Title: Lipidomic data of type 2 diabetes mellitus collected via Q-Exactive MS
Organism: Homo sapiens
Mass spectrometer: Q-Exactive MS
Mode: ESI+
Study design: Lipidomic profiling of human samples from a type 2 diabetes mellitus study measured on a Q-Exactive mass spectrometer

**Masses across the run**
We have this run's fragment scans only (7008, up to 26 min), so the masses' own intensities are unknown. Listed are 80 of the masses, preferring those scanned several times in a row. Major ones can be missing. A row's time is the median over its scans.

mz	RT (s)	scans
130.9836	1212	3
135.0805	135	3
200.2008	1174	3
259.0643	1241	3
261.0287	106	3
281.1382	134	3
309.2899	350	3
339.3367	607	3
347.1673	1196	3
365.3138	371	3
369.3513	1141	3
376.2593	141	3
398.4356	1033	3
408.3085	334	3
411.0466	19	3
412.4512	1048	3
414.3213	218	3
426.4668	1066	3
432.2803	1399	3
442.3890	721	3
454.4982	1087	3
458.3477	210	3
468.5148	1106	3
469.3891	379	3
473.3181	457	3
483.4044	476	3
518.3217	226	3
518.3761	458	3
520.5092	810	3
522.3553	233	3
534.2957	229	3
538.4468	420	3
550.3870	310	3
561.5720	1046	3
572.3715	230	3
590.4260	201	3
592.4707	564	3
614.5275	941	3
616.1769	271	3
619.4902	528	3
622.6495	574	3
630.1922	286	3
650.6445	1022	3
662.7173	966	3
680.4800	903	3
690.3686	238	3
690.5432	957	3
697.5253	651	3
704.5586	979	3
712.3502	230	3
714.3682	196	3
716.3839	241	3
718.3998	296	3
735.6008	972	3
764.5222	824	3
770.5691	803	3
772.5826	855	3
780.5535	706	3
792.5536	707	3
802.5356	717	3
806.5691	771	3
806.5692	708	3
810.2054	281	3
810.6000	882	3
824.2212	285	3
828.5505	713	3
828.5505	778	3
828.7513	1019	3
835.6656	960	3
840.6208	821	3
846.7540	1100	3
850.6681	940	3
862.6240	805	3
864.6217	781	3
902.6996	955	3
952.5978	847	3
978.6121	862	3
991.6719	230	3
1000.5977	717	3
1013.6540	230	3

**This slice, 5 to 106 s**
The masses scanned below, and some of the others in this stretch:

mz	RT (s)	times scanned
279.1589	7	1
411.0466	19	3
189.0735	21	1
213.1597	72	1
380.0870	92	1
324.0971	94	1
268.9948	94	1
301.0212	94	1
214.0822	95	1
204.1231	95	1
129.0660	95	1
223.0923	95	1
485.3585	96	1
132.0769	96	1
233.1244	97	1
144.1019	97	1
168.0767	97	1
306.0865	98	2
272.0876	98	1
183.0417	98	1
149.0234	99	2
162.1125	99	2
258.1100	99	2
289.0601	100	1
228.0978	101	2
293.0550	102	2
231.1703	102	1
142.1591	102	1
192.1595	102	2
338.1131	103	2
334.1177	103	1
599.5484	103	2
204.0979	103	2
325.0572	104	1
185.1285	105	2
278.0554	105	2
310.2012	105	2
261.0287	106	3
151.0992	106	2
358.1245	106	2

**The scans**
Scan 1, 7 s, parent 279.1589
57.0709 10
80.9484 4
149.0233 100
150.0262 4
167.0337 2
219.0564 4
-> Likely Dibutyl phthalate, CCCCOC(=O)c1ccccc1C(=O)OCCCC or a close isomer (C16H22O4, [M+H]+).
Peaks: 149.0233 C8H5O3+ (loss of C8H18O) | 57.0709 C4H9+

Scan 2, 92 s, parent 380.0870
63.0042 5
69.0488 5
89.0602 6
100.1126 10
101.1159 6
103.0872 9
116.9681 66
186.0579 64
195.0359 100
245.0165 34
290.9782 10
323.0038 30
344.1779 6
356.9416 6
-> Fragments with one fitting formula: 103.0872 C4H11N2O+, 100.1126 C6H14N+, 89.0602 C4H9O2+. No formula scored well. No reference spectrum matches.

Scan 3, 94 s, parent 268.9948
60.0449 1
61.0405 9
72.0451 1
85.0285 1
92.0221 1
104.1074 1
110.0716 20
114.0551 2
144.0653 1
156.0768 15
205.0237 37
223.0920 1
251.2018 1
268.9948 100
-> Ion formula C5H12NaO7P2+; adduct and structure open. Another ion of the same compound would help confirm this.

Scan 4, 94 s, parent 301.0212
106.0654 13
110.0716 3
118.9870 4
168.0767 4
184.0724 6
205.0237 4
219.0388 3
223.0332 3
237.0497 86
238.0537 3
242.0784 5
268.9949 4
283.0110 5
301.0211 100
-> Ion formula C8H16KNaO6P+; adduct and structure open. Another ion of the same compound would help confirm this.
Peaks: 301.0211 precursor | 283.0110 C8H14KNaO5P+ (loss of H2O) | 237.0497 C6H15NaO6P+ (loss of C2HK) | 118.9870 CH5NaO3P+ (loss of C7H11KO3)

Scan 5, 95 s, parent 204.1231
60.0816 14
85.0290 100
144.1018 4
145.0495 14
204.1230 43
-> Ion formula C9H18NO4+; adduct and structure open. Likely class: Carboxylic acids and derivatives.
Peaks: 204.1230 precursor | 145.0495 C6H9O4+ (loss of C3H9N) | 85.0290 C4H5O2+ (loss of C5H13NO2) | 60.0816 C3H10N+ (loss of C6H8O4)

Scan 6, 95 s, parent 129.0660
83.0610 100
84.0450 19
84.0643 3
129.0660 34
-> Ion formula C5H9N2O2+; adduct and structure open.
Peaks: 129.0660 precursor | 84.0450 C4H6NO+ (loss of CH3NO) | 83.0610 C4H7N2+ (loss of CH2O2)

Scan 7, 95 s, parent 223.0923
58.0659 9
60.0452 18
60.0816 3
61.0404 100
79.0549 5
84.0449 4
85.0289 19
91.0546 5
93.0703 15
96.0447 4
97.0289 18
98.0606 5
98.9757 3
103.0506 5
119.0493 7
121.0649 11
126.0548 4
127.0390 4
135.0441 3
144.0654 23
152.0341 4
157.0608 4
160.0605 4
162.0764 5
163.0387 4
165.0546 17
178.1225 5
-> Likely formula C7H14N2O6 ([M+H]+, ion C7H15N2O6+). Likely class: Organooxygen compounds.
Peaks: 162.0764 C6H12NO4+ (loss of CH3NO2) | 152.0341 C7H6NO3+ | 144.0654 C6H10NO3+ (loss of CH5NO3) | 127.0390 C6H7O3+ | 103.0506 C3H7N2O2+ (loss of C4H8O4) | 98.0606 C5H8NO+ (loss of C2H7NO5) | 97.0289 C5H5O2+ | 85.0289 C4H5O2+ (loss of C3H10N2O4) | 79.0549 C6H7+ | 60.0452 C2H6NO+ (loss of C5H9NO5) | 58.0659 C3H8N+ (loss of C4H7NO6)
Structure candidates for C7H14N2O6 [M+H]+, most likely first: NC(=O)NC1OC(CO)C(O)C(O)C1O (0.49) | none of these (0.51)

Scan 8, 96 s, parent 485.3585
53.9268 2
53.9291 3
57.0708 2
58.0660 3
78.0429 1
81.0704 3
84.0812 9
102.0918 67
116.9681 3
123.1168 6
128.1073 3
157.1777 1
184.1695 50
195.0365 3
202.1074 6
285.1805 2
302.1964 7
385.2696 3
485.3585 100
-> Likely formula C26H48N2O6 ([M+H]+, ion C26H49N2O6+).
Peaks: 485.3585 precursor | 302.1964 C15H28NO5+ (loss of C11H21NO) | 202.1074 C9H16NO4+ | 184.1695 C11H22NO+ | 128.1073 C7H14NO+ | 123.1168 C9H15+ | 102.0918 C5H12NO+ | 84.0812 C5H10N+ | 58.0660 C3H8N+
Structure candidates for C26H48N2O6 [M+H]+, most likely first: CC1(C)CC(OC(=O)CCC(=O)OC2CC(C)(C)N(CCO)C(C)(C)C2)CC(C)(C)N1CCO (0.49) | CCON1C(C)(C)CC(OC(=O)CCC(=O)OC2CC(C)(C)N(OCC)C(C)(C)C2)CC1(C)C (0.05) | none of these (0.46)

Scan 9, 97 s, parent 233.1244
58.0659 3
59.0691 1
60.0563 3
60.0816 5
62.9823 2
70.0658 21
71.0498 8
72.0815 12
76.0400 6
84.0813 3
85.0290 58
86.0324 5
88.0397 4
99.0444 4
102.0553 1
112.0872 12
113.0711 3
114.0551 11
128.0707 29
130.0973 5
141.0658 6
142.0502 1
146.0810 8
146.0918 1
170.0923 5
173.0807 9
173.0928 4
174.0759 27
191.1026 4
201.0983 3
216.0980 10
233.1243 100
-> Likely formula C8H16N4O4 ([M+H]+, ion C8H17N4O4+). Likely class: Carboxylic acids and derivatives.
Peaks: 233.1243 precursor | 216.0980 C8H14N3O4+ (loss of NH3) | 201.0983 C7H13N4O3+ (loss of CH4O) | 191.1026 C7H15N2O4+ (loss of CH2N2) | 174.0759 C7H12NO4+ (loss of CH5N3) | 173.0928 C7H13N2O3+ (loss of CH4N2O) | 170.0923 C7H12N3O2+ (loss of CH5NO2) | 146.0810 C6H12NO3+ (loss of C2H5N3O) | 141.0658 C6H9N2O2+ (loss of C2H8N2O2) | 130.0973 C5H12N3O+ (loss of C3H5NO3) | 128.0707 C6H10NO2+ (loss of C2H7N3O2) | 114.0551 C5H8NO2+ (loss of C3H9N3O2) | 113.0711 C5H9N2O+ (loss of C3H8N2O3) | 112.0872 C5H10N3+ (loss of C3H7NO4) | 99.0444 C5H7O2+ (loss of C3H10N4O2) | 88.0397 C3H6NO2+ (loss of C5H11N3O2) | 85.0290 C4H5O2+ (loss of C4H12N4O2) | 84.0813 C5H10N+ (loss of C3H7N3O4) | 76.0400 C2H6NO2+ (loss of C6H11N3O2) | 72.0815 C4H10N+ (loss of C4H7N3O4) | 71.0498 C4H7O+ (loss of C4H10N4O3) | 70.0658 C4H8N+ (loss of C4H9N3O4) | 60.0816 C3H10N+ (loss of C5H7N3O4) | 58.0659 C3H8N+ (loss of C5H9N3O4)
Structure candidates for C8H16N4O4 [M+H]+, most likely first: COC(=O)NC(CCCN=C(N)N)C(=O)O (0.23) | NC(N)=NCCCC(NC(=O)CO)C(=O)O (0.03) | none of these (0.74)

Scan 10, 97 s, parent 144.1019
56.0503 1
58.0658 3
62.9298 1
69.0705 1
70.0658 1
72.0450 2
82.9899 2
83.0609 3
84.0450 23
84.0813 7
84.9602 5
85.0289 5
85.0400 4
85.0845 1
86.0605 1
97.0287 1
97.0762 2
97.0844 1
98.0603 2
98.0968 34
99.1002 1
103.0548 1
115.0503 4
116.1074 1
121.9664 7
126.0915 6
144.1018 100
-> Ion formula C7H14NO2+; adduct and structure open.
Peaks: 144.1018 precursor | 126.0915 C7H12NO+ (loss of H2O) | 98.0968 C6H12N+ (loss of CH2O2) | 98.0603 C5H8NO+ (loss of C2H6O) | 85.0289 C4H5O2+ (loss of C3H9N) | 84.0813 C5H10N+ (loss of C2H4O2) | 84.0450 C4H6NO+ (loss of C3H8O) | 72.0450 C3H6NO+ (loss of C4H8O) | 58.0658 C3H8N+ (loss of C4H6O2)

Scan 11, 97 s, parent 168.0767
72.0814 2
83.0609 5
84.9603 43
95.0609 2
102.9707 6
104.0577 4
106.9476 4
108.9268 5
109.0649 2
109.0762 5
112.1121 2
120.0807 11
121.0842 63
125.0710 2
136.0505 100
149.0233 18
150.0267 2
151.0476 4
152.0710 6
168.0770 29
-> Ion formula probably C7H10N3O2+. May be an in-source fragment.

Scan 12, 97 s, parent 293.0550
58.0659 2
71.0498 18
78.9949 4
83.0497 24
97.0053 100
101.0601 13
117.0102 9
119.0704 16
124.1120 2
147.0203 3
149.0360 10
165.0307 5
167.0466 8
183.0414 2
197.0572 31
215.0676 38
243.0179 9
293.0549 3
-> Likely formula C7H18O8P2 ([M+H]+, ion C7H19O8P2+). Likely class: Organic phosphonic acids and derivatives. This scan alone may not settle the call.
Peaks: 293.0549 precursor | 197.0572 C6H14O5P+ (loss of CH5O3P) | 167.0466 C5H12O4P+ (loss of C2H7O4P) | 165.0307 C5H10O4P+ | 149.0360 C5H10O3P+ | 119.0704 C5H11O3+ (loss of C2H8O5P2) | 101.0601 C5H9O2+ | 97.0053 CH6O3P+ (loss of C6H13O5P) | 83.0497 C5H7O+ | 71.0498 C4H7O+
Structure candidates for C7H18O8P2 [M+H]+, most likely first: CP(=O)(O)OCC(CO)(CO)COP(C)(=O)O (0.37) | none of these (0.63)

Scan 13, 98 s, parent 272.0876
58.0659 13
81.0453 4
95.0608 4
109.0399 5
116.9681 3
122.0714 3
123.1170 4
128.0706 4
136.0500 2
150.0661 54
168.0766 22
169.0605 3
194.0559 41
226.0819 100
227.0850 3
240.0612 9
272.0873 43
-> Likely formula C10H13N3O6 ([M+H]+, ion C10H14N3O6+). Likely class: Carboxylic acids and derivatives.
Peaks: 272.0873 precursor | 194.0559 C8H8N3O3+ (loss of C2H6O3) | 168.0766 C7H10N3O2+ (loss of C3H4O4) | 150.0661 C7H8N3O+ (loss of C3H6O5) | 109.0399 C5H5N2O+ (loss of C5H9NO5) | 58.0659 C3H8N+
Structure candidates for C10H13N3O6 [M+H]+, most likely first: O=C(O)CC(NC(Cc1cnc[nH]1)C(=O)O)C(=O)O (0.24) | none of these (0.76)

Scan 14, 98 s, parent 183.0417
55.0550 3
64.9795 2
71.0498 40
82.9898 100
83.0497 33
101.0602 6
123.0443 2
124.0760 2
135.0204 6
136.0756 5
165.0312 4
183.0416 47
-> Ion formula C7H12KO3+; adduct and structure open. Another ion of the same compound would help confirm this.
Peaks: 183.0416 precursor | 135.0204 C6H8KO+ (loss of CH4O2) | 101.0602 C5H9O2+ (loss of C2H3KO) | 83.0497 C5H7O+ (loss of C2H5KO2) | 82.9898 C2H4KO+ (loss of C5H8O2) | 71.0498 C4H7O+ (loss of C3H5KO2)

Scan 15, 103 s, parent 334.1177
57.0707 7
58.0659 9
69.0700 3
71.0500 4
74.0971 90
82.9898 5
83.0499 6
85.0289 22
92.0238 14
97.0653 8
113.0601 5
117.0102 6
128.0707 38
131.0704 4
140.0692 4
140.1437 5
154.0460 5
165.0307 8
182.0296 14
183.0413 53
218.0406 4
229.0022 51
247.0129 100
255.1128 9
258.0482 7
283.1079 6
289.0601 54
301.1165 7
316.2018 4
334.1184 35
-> Losses from the precursor: C2H7N to 289.0601. Fragments with one fitting formula: 140.1437 C9H18N+, 128.0707 C6H10NO2+, 113.0601 C6H9O2+, 97.0653 C6H9O+, 85.0289 C4H5O2+, 83.0499 C5H7O+, 74.0971 C4H12N+. No formula scored well. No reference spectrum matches.

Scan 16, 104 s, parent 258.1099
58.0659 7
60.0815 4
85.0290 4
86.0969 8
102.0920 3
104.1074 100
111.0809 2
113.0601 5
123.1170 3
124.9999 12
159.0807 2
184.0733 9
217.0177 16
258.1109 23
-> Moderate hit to Glycero-3-phosphocholine, C[N+](C)(C)CCOP(=O)([O-])OCC(O)CO; C8H20NO6P as [M+H]+. The formula is firmer than the structure.
Peaks: 258.1109 precursor | 184.0733 C5H15NO4P+ (loss of C3H6O2) | 124.9999 C2H6O4P+ (loss of C6H15NO2) | 104.1074 C5H14NO+ (loss of C3H7O5P) | 86.0969 C5H12N+ (loss of C3H9O6P) | 60.0815 C3H10N+ (loss of C5H11O6P)

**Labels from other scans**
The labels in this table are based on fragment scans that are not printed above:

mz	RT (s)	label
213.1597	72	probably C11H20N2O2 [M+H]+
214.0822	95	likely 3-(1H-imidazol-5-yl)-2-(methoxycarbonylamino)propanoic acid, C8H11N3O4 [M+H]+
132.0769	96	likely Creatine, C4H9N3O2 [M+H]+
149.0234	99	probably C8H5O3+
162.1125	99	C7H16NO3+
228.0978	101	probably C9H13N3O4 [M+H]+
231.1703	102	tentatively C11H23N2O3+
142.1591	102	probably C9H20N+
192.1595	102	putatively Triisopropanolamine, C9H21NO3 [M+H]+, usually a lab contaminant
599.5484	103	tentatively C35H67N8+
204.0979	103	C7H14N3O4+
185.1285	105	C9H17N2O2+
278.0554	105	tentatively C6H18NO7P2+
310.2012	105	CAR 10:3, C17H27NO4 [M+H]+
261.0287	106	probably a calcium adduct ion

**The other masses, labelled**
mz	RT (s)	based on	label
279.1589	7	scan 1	likely Dibutyl phthalate or an isomer, C16H22O4 [M+H]+, usually a lab contaminant
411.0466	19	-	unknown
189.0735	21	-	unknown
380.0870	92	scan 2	unknown
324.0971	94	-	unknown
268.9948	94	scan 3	probably C5H12NaO7P2+
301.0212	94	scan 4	probably C8H16KNaO6P+
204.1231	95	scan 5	C9H18NO4+
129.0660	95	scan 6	C5H9N2O2+
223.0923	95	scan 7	probably C7H14N2O6 [M+H]+
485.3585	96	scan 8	probably C26H48N2O6 [M+H]+
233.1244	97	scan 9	probably C8H16N4O4 [M+H]+
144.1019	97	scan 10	C7H14NO2+
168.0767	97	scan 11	tentatively C7H10N3O2+
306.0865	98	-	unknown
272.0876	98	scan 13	probably C10H13N3O6 [M+H]+
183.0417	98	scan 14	probably C7H12KO3+
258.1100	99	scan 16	tentatively Glycero-3-phosphocholine or an isomer, C8H20NO6P [M+H]+
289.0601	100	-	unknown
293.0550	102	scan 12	probably C7H18O8P2 [M+H]+
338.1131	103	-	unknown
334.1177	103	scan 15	unknown
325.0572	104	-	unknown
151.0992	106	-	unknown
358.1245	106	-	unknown